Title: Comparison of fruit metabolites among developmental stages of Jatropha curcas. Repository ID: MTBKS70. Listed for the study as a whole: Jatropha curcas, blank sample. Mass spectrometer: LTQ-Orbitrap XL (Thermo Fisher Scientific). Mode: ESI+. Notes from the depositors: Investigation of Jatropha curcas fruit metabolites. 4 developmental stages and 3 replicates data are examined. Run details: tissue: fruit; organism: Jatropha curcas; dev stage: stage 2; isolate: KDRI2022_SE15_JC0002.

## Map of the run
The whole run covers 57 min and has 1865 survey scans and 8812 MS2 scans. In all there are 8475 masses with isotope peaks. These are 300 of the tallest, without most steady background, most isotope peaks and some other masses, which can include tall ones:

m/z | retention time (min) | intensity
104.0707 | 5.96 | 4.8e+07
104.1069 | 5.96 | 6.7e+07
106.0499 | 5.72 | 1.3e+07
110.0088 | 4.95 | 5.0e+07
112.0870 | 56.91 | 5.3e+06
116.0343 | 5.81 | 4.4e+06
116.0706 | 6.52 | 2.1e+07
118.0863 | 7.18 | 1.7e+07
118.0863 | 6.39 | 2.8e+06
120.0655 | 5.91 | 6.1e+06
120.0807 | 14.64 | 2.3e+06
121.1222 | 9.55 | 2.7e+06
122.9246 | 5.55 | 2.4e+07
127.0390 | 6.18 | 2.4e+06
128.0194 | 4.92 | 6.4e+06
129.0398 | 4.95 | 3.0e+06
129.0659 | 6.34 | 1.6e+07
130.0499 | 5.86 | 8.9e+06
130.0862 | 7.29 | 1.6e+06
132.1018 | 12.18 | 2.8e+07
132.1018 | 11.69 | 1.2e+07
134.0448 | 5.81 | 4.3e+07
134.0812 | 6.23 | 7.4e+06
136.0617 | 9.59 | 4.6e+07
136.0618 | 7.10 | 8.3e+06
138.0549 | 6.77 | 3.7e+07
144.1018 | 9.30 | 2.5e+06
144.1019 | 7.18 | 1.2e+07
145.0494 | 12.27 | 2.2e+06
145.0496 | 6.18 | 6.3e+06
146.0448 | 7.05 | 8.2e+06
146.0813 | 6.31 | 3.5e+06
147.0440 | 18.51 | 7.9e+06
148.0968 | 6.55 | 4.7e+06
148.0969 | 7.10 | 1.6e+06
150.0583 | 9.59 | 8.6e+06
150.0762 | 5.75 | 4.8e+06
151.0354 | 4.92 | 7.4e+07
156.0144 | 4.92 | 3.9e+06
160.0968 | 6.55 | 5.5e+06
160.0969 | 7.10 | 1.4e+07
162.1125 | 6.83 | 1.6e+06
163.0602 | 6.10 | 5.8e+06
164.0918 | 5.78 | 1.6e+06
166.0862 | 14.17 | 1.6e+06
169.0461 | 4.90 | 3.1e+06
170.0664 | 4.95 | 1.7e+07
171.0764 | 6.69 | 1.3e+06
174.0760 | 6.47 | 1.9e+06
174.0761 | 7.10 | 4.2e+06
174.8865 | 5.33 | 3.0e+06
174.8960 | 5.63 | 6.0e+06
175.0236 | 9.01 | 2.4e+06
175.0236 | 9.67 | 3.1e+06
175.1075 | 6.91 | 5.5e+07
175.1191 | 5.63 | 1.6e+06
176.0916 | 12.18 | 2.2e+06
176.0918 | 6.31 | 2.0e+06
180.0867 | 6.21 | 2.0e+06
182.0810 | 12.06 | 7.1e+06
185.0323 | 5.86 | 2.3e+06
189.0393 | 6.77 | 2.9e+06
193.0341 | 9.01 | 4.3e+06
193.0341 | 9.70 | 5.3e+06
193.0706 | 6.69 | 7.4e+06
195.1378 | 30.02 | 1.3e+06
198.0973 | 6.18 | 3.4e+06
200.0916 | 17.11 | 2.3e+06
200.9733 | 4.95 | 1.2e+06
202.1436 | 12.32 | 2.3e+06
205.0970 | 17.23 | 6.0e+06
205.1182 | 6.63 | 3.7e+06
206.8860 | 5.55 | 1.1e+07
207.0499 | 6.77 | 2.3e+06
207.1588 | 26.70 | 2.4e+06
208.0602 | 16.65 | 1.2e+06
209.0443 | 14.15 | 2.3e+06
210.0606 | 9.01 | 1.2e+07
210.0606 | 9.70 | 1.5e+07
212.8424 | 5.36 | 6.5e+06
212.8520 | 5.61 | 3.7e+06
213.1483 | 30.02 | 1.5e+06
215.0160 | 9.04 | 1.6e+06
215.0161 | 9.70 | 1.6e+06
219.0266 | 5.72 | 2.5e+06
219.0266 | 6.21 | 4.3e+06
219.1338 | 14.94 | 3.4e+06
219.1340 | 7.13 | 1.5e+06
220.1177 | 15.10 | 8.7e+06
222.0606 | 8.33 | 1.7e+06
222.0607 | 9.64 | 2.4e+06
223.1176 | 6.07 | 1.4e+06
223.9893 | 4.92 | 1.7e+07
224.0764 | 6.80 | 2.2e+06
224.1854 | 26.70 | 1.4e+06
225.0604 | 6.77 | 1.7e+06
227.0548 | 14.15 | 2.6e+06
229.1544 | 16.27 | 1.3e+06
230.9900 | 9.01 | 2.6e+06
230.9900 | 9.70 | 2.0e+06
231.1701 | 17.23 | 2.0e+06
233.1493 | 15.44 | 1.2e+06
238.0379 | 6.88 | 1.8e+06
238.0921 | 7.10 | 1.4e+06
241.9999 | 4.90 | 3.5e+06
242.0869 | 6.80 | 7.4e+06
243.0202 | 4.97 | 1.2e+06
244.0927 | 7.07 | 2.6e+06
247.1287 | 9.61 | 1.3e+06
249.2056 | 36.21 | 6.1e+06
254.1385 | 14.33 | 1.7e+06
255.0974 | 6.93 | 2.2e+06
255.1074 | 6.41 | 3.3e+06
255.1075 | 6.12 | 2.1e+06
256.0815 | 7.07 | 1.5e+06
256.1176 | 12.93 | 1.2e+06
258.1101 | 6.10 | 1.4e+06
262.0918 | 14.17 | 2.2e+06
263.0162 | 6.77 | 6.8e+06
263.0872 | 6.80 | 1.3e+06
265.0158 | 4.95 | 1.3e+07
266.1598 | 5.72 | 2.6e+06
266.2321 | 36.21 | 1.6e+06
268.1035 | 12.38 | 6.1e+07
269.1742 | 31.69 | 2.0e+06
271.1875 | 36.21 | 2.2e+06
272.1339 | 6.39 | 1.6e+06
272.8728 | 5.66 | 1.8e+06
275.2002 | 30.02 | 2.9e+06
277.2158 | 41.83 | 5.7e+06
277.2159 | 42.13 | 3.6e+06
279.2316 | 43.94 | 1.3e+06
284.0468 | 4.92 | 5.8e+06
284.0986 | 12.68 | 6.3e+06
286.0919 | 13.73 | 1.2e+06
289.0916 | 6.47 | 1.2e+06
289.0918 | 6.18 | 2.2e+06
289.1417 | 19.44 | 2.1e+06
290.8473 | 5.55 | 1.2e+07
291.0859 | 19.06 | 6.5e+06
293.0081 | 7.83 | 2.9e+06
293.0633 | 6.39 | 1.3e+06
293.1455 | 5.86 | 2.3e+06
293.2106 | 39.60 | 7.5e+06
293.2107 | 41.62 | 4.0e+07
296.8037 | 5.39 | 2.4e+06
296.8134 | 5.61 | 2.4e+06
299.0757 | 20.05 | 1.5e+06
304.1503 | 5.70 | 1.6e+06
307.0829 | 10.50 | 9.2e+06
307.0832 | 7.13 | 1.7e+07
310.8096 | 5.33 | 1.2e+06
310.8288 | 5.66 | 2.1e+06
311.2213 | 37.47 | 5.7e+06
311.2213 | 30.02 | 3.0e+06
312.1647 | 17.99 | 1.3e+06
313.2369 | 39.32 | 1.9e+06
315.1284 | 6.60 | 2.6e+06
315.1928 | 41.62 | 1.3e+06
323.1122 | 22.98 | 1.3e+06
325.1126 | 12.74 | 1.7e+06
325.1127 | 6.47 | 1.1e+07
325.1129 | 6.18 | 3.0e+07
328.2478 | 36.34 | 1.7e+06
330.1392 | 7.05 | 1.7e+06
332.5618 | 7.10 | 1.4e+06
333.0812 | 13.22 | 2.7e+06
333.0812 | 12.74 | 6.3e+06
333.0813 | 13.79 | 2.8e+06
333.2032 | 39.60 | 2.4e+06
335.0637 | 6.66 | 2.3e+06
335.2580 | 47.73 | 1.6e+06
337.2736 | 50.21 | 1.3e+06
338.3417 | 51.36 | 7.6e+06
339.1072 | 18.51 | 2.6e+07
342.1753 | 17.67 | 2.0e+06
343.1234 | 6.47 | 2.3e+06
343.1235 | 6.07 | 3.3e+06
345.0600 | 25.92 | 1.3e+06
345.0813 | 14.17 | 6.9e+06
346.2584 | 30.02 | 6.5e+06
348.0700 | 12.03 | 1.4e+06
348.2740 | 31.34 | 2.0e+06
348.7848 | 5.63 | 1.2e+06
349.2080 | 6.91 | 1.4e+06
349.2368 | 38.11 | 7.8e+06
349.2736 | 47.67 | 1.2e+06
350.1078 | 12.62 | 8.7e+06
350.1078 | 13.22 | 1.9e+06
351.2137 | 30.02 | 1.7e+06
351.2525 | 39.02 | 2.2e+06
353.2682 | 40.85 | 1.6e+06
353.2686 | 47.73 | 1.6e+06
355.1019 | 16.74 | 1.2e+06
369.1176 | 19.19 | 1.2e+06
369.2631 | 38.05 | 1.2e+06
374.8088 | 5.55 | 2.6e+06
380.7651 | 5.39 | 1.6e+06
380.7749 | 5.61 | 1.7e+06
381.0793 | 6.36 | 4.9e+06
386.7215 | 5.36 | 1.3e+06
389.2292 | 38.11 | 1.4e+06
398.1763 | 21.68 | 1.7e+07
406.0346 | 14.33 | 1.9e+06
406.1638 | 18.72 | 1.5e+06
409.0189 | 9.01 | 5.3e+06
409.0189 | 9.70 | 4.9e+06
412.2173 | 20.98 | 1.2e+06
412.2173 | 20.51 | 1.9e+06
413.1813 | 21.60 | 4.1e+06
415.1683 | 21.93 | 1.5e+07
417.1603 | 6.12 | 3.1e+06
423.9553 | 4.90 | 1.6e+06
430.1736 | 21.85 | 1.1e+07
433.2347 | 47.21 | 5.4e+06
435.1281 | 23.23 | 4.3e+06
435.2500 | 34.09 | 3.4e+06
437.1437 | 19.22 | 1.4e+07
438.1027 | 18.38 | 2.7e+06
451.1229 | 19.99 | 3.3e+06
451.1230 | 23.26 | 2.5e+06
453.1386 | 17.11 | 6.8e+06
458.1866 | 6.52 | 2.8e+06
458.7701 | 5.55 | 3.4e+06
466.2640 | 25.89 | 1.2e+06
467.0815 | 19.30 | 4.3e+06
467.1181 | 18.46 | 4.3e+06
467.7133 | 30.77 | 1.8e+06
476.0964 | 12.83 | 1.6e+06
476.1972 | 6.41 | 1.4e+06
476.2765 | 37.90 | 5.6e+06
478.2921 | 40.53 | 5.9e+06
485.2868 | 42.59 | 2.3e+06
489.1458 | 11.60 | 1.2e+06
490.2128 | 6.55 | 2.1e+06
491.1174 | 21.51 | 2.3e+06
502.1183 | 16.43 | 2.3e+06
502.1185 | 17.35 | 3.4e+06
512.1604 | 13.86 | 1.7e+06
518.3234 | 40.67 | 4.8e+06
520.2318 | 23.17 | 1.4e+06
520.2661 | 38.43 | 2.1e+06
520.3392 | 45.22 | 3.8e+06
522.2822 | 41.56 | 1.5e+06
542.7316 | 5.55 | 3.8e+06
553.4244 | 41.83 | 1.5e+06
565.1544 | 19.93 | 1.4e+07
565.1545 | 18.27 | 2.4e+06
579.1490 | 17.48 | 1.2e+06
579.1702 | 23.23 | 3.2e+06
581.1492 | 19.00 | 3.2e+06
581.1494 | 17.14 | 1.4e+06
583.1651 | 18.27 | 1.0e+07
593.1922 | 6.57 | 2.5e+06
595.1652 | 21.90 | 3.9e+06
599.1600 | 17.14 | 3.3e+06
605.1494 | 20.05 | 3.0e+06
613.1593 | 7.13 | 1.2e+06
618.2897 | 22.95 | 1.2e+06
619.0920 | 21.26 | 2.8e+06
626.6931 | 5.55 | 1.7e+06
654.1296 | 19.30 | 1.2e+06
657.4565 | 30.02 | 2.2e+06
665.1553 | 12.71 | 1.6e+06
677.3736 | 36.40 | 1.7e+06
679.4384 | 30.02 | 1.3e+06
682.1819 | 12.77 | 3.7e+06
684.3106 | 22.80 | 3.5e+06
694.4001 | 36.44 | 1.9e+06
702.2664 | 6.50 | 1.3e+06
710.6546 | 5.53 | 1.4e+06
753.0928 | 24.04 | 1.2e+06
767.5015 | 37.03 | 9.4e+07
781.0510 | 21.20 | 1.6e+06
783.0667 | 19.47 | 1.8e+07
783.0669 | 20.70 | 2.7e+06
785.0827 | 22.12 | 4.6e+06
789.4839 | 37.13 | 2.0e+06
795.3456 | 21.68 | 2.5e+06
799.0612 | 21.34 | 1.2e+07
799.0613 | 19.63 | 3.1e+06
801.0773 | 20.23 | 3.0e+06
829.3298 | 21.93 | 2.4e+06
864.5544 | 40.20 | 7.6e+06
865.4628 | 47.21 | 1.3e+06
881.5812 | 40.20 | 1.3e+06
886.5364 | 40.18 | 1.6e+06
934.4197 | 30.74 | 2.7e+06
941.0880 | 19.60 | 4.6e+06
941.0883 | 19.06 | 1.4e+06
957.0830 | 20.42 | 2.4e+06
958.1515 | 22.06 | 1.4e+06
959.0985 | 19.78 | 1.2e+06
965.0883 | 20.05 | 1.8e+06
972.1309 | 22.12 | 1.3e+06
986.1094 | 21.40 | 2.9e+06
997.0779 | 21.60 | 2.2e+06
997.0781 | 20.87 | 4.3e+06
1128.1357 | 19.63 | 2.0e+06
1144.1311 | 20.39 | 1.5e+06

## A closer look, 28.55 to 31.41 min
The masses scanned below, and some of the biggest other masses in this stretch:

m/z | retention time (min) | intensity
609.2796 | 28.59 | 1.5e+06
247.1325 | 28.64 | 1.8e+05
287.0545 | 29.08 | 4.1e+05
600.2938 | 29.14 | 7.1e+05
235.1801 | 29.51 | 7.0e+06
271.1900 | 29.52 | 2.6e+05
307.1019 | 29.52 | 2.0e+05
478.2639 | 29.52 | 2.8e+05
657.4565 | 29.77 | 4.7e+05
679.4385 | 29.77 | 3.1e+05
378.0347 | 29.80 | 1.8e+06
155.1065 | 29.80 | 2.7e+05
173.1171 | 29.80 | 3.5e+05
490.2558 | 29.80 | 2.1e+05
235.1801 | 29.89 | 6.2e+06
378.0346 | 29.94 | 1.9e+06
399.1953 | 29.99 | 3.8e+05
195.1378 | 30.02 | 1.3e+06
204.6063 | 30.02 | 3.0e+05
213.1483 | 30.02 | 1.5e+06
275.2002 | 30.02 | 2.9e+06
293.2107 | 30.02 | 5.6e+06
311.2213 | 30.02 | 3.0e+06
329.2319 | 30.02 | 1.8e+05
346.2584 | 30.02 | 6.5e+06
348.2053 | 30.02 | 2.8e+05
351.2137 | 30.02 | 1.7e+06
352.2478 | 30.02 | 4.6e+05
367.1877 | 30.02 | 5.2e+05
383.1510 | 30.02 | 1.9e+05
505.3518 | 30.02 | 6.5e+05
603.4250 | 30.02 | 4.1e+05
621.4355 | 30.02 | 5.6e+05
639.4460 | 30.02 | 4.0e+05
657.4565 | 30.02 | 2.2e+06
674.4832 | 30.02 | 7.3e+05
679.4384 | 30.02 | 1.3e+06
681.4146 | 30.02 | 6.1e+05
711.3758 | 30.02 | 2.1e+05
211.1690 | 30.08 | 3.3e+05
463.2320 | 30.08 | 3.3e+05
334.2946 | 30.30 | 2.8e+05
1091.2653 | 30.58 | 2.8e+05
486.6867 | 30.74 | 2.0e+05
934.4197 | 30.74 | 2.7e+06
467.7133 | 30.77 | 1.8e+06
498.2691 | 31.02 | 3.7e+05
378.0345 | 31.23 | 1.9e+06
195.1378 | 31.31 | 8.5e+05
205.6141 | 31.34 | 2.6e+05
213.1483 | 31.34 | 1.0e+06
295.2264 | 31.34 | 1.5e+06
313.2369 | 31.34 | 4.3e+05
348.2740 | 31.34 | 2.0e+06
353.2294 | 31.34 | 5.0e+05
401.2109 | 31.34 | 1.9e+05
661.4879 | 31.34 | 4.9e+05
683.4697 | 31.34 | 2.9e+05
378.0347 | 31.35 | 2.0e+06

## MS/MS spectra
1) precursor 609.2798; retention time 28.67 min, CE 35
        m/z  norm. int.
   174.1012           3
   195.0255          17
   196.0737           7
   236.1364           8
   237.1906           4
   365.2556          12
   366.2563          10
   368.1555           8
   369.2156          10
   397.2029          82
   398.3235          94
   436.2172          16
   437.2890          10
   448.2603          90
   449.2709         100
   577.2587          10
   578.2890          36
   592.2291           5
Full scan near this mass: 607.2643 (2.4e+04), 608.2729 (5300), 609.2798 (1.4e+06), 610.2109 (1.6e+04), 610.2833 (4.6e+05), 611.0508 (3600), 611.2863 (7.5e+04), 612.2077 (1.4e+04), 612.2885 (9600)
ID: Tentatively Reserpine, COC(=O)C1C2CC3c4[nH]c5cc(OC)ccc5c4CCN3CC2CC(OC(=O)c2cc(OC)c(OC)c(OC)c2)C1OC (C33H40N2O9, [M+H]+). A better scan would help confirm this. Confidence 0.52.
Possible structures for C33H40N2O9 [M+H]+ (probability): Reserpine, COC(=O)C1C2CC3c4[nH]c5cc(OC)ccc5c4CCN3CC2CC(OC(=O)c2cc(OC)c(OC)c(OC)c2)C1OC 0.52 | Methoserpidine, COC(=O)C1C2CC3c4[nH]c5ccc(OC)cc5c4CCN3CC2CC(OC(=O)c2cc(OC)c(OC)c(OC)c2)C1OC 0.04 | not listed 0.44

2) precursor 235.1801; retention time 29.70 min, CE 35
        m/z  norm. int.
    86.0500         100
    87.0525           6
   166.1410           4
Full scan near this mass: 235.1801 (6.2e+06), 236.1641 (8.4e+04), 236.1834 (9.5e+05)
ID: Best ion formula, uncertain: C14H23N2O+. A better scan would help confirm this. Some main peaks are unassigned, so the spectrum may be mixed.

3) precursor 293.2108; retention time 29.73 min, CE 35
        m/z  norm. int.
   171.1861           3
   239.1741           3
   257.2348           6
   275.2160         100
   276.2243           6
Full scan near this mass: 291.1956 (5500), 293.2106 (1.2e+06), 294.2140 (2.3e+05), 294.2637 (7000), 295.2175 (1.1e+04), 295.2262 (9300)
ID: Best ion formula, uncertain: C18H29O3+. A better scan would help confirm this. Some main peaks are unassigned, so the spectrum may be mixed.

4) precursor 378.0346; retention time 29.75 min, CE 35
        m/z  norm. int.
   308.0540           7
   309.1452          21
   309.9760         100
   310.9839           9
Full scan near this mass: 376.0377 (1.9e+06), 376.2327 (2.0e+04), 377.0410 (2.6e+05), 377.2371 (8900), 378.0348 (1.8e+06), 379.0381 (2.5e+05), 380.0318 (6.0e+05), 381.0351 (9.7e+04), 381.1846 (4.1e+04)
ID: Likely inorganic or metal-containing ion. Confidence 0.80.

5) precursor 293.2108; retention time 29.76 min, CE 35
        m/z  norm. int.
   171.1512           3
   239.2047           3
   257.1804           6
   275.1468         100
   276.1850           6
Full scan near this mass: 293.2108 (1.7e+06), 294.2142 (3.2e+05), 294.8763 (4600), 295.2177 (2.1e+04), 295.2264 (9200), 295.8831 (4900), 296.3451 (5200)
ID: Best ion formula, uncertain: C18H29O3+. A better scan would help confirm this. Some main peaks are unassigned, so the spectrum may be mixed.

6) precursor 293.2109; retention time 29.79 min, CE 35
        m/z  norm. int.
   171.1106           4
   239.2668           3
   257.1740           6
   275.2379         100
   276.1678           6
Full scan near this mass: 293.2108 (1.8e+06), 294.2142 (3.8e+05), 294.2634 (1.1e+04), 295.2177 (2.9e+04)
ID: Best ion formula, uncertain: C18H29O3+. A better scan would help confirm this. Some main peaks are unassigned, so the spectrum may be mixed.

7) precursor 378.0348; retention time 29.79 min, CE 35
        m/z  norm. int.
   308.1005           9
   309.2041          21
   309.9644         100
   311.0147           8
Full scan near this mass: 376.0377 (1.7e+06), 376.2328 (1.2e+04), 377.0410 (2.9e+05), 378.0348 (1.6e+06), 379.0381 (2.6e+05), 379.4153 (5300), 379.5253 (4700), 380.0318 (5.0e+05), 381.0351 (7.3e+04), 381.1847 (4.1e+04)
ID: Likely inorganic or metal-containing ion. Confidence 0.80.

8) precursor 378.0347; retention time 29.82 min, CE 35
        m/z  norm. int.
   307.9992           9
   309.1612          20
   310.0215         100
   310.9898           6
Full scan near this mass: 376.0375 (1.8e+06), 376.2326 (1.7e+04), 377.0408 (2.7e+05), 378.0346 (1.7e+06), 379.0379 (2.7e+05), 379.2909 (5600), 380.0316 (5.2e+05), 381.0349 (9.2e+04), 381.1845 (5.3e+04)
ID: Likely inorganic or metal-containing ion. A better scan would help confirm this. Confidence 0.78.

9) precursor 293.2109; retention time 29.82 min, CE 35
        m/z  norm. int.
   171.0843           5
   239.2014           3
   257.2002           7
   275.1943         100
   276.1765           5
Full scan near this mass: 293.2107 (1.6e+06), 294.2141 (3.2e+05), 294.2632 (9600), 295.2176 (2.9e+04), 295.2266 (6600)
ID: Best ion formula, uncertain: C18H29O3+. A better scan would help confirm this. Some main peaks are unassigned, so the spectrum may be mixed.

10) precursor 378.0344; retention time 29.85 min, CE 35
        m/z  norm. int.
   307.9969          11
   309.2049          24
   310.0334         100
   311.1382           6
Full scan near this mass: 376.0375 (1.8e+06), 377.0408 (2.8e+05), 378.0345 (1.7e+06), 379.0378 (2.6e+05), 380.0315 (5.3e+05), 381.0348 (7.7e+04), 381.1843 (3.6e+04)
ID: Likely inorganic or metal-containing ion. A better scan would help confirm this. Confidence 0.78.

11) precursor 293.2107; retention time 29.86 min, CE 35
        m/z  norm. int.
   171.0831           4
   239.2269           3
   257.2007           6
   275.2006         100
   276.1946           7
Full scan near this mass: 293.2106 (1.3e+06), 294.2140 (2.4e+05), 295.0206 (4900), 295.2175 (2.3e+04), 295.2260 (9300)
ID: Losses from the precursor: H2O to 275.2006. Best ion formula, uncertain: C18H29O3+. A better scan would help confirm this. Confidence 0.74.

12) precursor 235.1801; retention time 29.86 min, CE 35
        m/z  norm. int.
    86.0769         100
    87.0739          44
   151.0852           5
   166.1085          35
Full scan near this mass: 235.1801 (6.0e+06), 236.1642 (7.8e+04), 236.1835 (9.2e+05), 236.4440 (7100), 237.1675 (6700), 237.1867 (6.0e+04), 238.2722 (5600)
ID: Best ion formula, uncertain: C14H23N2O+. A better scan would help confirm this. Some main peaks are unassigned, so the spectrum may be mixed.

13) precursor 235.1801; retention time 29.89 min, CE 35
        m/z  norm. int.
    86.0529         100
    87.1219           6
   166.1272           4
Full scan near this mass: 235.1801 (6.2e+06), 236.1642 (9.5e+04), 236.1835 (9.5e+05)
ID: Best ion formula, uncertain: C14H23N2O+. Some main peaks are unassigned, so the spectrum may be mixed.

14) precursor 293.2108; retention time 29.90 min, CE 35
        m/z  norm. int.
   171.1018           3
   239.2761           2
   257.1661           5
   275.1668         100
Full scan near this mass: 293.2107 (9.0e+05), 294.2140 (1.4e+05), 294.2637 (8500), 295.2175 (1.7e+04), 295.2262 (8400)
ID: Best ion formula, uncertain: C18H29O3+. A better scan would help confirm this. Some main peaks are unassigned, so the spectrum may be mixed.

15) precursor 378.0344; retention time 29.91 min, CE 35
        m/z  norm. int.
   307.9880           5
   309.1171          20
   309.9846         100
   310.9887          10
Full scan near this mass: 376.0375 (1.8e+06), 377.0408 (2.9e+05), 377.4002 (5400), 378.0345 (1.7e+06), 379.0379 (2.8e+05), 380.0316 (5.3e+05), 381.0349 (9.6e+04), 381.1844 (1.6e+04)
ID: Likely inorganic or metal-containing ion. A better scan would help confirm this. Confidence 0.78.

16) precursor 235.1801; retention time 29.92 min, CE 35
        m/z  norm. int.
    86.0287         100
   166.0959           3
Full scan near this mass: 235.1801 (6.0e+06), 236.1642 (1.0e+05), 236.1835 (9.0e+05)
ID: Best ion formula, uncertain: C14H23N2O+. A better scan would help confirm this. Some main peaks are unassigned, so the spectrum may be mixed.

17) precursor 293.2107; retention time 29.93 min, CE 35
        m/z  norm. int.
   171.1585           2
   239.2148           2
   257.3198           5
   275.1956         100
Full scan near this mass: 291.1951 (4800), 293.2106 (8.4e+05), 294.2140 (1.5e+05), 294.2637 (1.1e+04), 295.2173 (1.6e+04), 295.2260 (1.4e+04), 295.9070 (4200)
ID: Ion formula C18H29O3+; adduct and structure open. A better scan would help confirm this. Some main peaks are unassigned, so the spectrum may be mixed.

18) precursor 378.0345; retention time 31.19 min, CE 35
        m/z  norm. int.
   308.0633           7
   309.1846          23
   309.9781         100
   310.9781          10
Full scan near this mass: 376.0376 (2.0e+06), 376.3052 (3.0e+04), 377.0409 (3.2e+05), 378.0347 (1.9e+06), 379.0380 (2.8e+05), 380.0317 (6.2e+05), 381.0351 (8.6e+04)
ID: Likely inorganic or metal-containing ion. Confidence 0.65.

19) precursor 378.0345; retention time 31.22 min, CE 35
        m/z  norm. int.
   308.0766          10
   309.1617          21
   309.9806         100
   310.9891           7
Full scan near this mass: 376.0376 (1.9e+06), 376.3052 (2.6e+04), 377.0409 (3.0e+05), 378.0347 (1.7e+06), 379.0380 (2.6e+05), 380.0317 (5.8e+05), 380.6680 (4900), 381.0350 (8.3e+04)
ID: Likely inorganic or metal-containing ion. A better scan would help confirm this. Confidence 0.78.

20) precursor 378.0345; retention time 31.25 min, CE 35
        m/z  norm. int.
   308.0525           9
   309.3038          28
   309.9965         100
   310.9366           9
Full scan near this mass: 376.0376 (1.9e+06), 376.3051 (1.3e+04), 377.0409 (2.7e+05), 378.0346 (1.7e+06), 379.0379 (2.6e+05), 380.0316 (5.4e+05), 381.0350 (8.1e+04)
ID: Likely inorganic or metal-containing ion. A better scan would help confirm this. Confidence 0.78.

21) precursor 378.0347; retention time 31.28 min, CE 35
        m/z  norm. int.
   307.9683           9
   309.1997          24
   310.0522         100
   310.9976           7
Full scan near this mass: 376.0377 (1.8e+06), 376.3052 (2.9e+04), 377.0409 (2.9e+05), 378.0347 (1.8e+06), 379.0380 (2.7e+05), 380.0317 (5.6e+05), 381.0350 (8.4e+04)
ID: Likely inorganic or metal-containing ion. A better scan would help confirm this. Confidence 0.78.

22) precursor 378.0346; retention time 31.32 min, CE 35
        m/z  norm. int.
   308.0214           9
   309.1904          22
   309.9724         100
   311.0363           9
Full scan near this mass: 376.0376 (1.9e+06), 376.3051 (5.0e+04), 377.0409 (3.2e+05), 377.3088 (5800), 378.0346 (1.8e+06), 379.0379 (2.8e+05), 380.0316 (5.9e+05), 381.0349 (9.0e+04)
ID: Likely inorganic or metal-containing ion. A better scan would help confirm this. Confidence 0.78.

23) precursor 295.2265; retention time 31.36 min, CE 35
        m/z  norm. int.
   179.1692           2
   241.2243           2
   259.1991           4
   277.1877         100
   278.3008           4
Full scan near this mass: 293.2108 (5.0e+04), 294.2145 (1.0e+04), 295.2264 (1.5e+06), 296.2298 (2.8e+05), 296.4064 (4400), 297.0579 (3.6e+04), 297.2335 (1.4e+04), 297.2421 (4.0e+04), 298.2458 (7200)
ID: Best ion formula, uncertain: C18H31O3+. A better scan would help confirm this. Some main peaks are unassigned, so the spectrum may be mixed.

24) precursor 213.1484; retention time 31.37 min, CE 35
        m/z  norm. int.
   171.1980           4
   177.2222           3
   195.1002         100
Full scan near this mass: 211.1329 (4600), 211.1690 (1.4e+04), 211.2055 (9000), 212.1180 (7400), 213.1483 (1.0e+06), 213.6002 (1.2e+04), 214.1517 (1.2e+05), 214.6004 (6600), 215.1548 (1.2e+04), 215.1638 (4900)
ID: Best ion formula, uncertain: C12H21O3+. A better scan would help confirm this. Some main peaks are unassigned, so the spectrum may be mixed.

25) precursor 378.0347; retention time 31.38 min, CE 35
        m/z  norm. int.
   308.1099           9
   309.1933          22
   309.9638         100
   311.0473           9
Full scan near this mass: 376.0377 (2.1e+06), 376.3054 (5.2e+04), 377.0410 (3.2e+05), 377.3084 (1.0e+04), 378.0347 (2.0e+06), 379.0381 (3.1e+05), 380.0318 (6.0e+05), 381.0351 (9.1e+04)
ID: Likely inorganic or metal-containing ion. A better scan would help confirm this. Confidence 0.78.

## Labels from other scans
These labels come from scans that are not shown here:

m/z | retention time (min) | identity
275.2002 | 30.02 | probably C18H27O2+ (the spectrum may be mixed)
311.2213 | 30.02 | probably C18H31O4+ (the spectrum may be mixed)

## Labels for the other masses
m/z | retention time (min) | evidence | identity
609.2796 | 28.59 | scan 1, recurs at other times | tentatively Reserpine, C33H40N2O9 [M+H]+, often an added standard (perhaps background, or a peak's tail)
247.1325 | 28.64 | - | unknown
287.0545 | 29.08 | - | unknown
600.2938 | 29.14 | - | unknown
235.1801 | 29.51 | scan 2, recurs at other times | tentatively C14H23N2O+ (the spectrum may be mixed) (perhaps background, or a peak's tail)
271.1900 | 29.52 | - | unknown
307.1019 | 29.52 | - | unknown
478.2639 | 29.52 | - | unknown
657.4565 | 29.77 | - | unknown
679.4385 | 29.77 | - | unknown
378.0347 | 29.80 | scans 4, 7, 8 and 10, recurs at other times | probably an inorganic or metal-containing ion (perhaps background, or a peak's tail)
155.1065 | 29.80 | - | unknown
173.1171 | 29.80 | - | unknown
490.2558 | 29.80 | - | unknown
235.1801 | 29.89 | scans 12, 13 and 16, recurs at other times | tentatively C14H23N2O+ (the spectrum may be mixed) (perhaps background, or a peak's tail)
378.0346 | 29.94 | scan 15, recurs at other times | probably an inorganic or metal-containing ion (perhaps background, or a peak's tail)
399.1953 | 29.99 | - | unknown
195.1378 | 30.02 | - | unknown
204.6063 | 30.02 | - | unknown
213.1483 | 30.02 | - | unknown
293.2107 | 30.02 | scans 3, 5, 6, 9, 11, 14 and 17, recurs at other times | tentatively C18H29O3+ (the spectrum may be mixed) (perhaps background, or a peak's tail)
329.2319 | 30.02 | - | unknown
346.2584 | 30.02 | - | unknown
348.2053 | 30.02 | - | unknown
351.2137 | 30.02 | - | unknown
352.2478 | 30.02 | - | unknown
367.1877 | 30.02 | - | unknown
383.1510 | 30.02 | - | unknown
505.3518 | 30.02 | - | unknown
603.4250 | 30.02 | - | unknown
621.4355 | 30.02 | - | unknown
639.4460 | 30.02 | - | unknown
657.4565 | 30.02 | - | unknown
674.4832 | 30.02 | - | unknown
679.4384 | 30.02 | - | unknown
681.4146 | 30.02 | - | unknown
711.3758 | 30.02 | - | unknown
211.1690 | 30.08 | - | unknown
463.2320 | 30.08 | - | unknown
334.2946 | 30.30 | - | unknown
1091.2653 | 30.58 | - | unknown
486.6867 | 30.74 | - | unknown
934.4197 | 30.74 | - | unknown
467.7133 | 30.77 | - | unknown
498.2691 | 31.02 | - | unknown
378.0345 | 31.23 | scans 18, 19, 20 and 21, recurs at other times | probably an inorganic or metal-containing ion (perhaps background, or a peak's tail)
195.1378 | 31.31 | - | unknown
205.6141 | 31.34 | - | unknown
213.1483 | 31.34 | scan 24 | tentatively C12H21O3+ (the spectrum may be mixed)
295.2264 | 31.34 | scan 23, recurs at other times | tentatively C18H31O3+ (the spectrum may be mixed) (perhaps background, or a peak's tail)
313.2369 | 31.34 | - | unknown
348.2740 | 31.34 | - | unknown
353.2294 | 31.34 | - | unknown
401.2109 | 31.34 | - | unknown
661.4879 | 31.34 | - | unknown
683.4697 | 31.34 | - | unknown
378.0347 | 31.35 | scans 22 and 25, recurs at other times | probably an inorganic or metal-containing ion (perhaps background, or a peak's tail)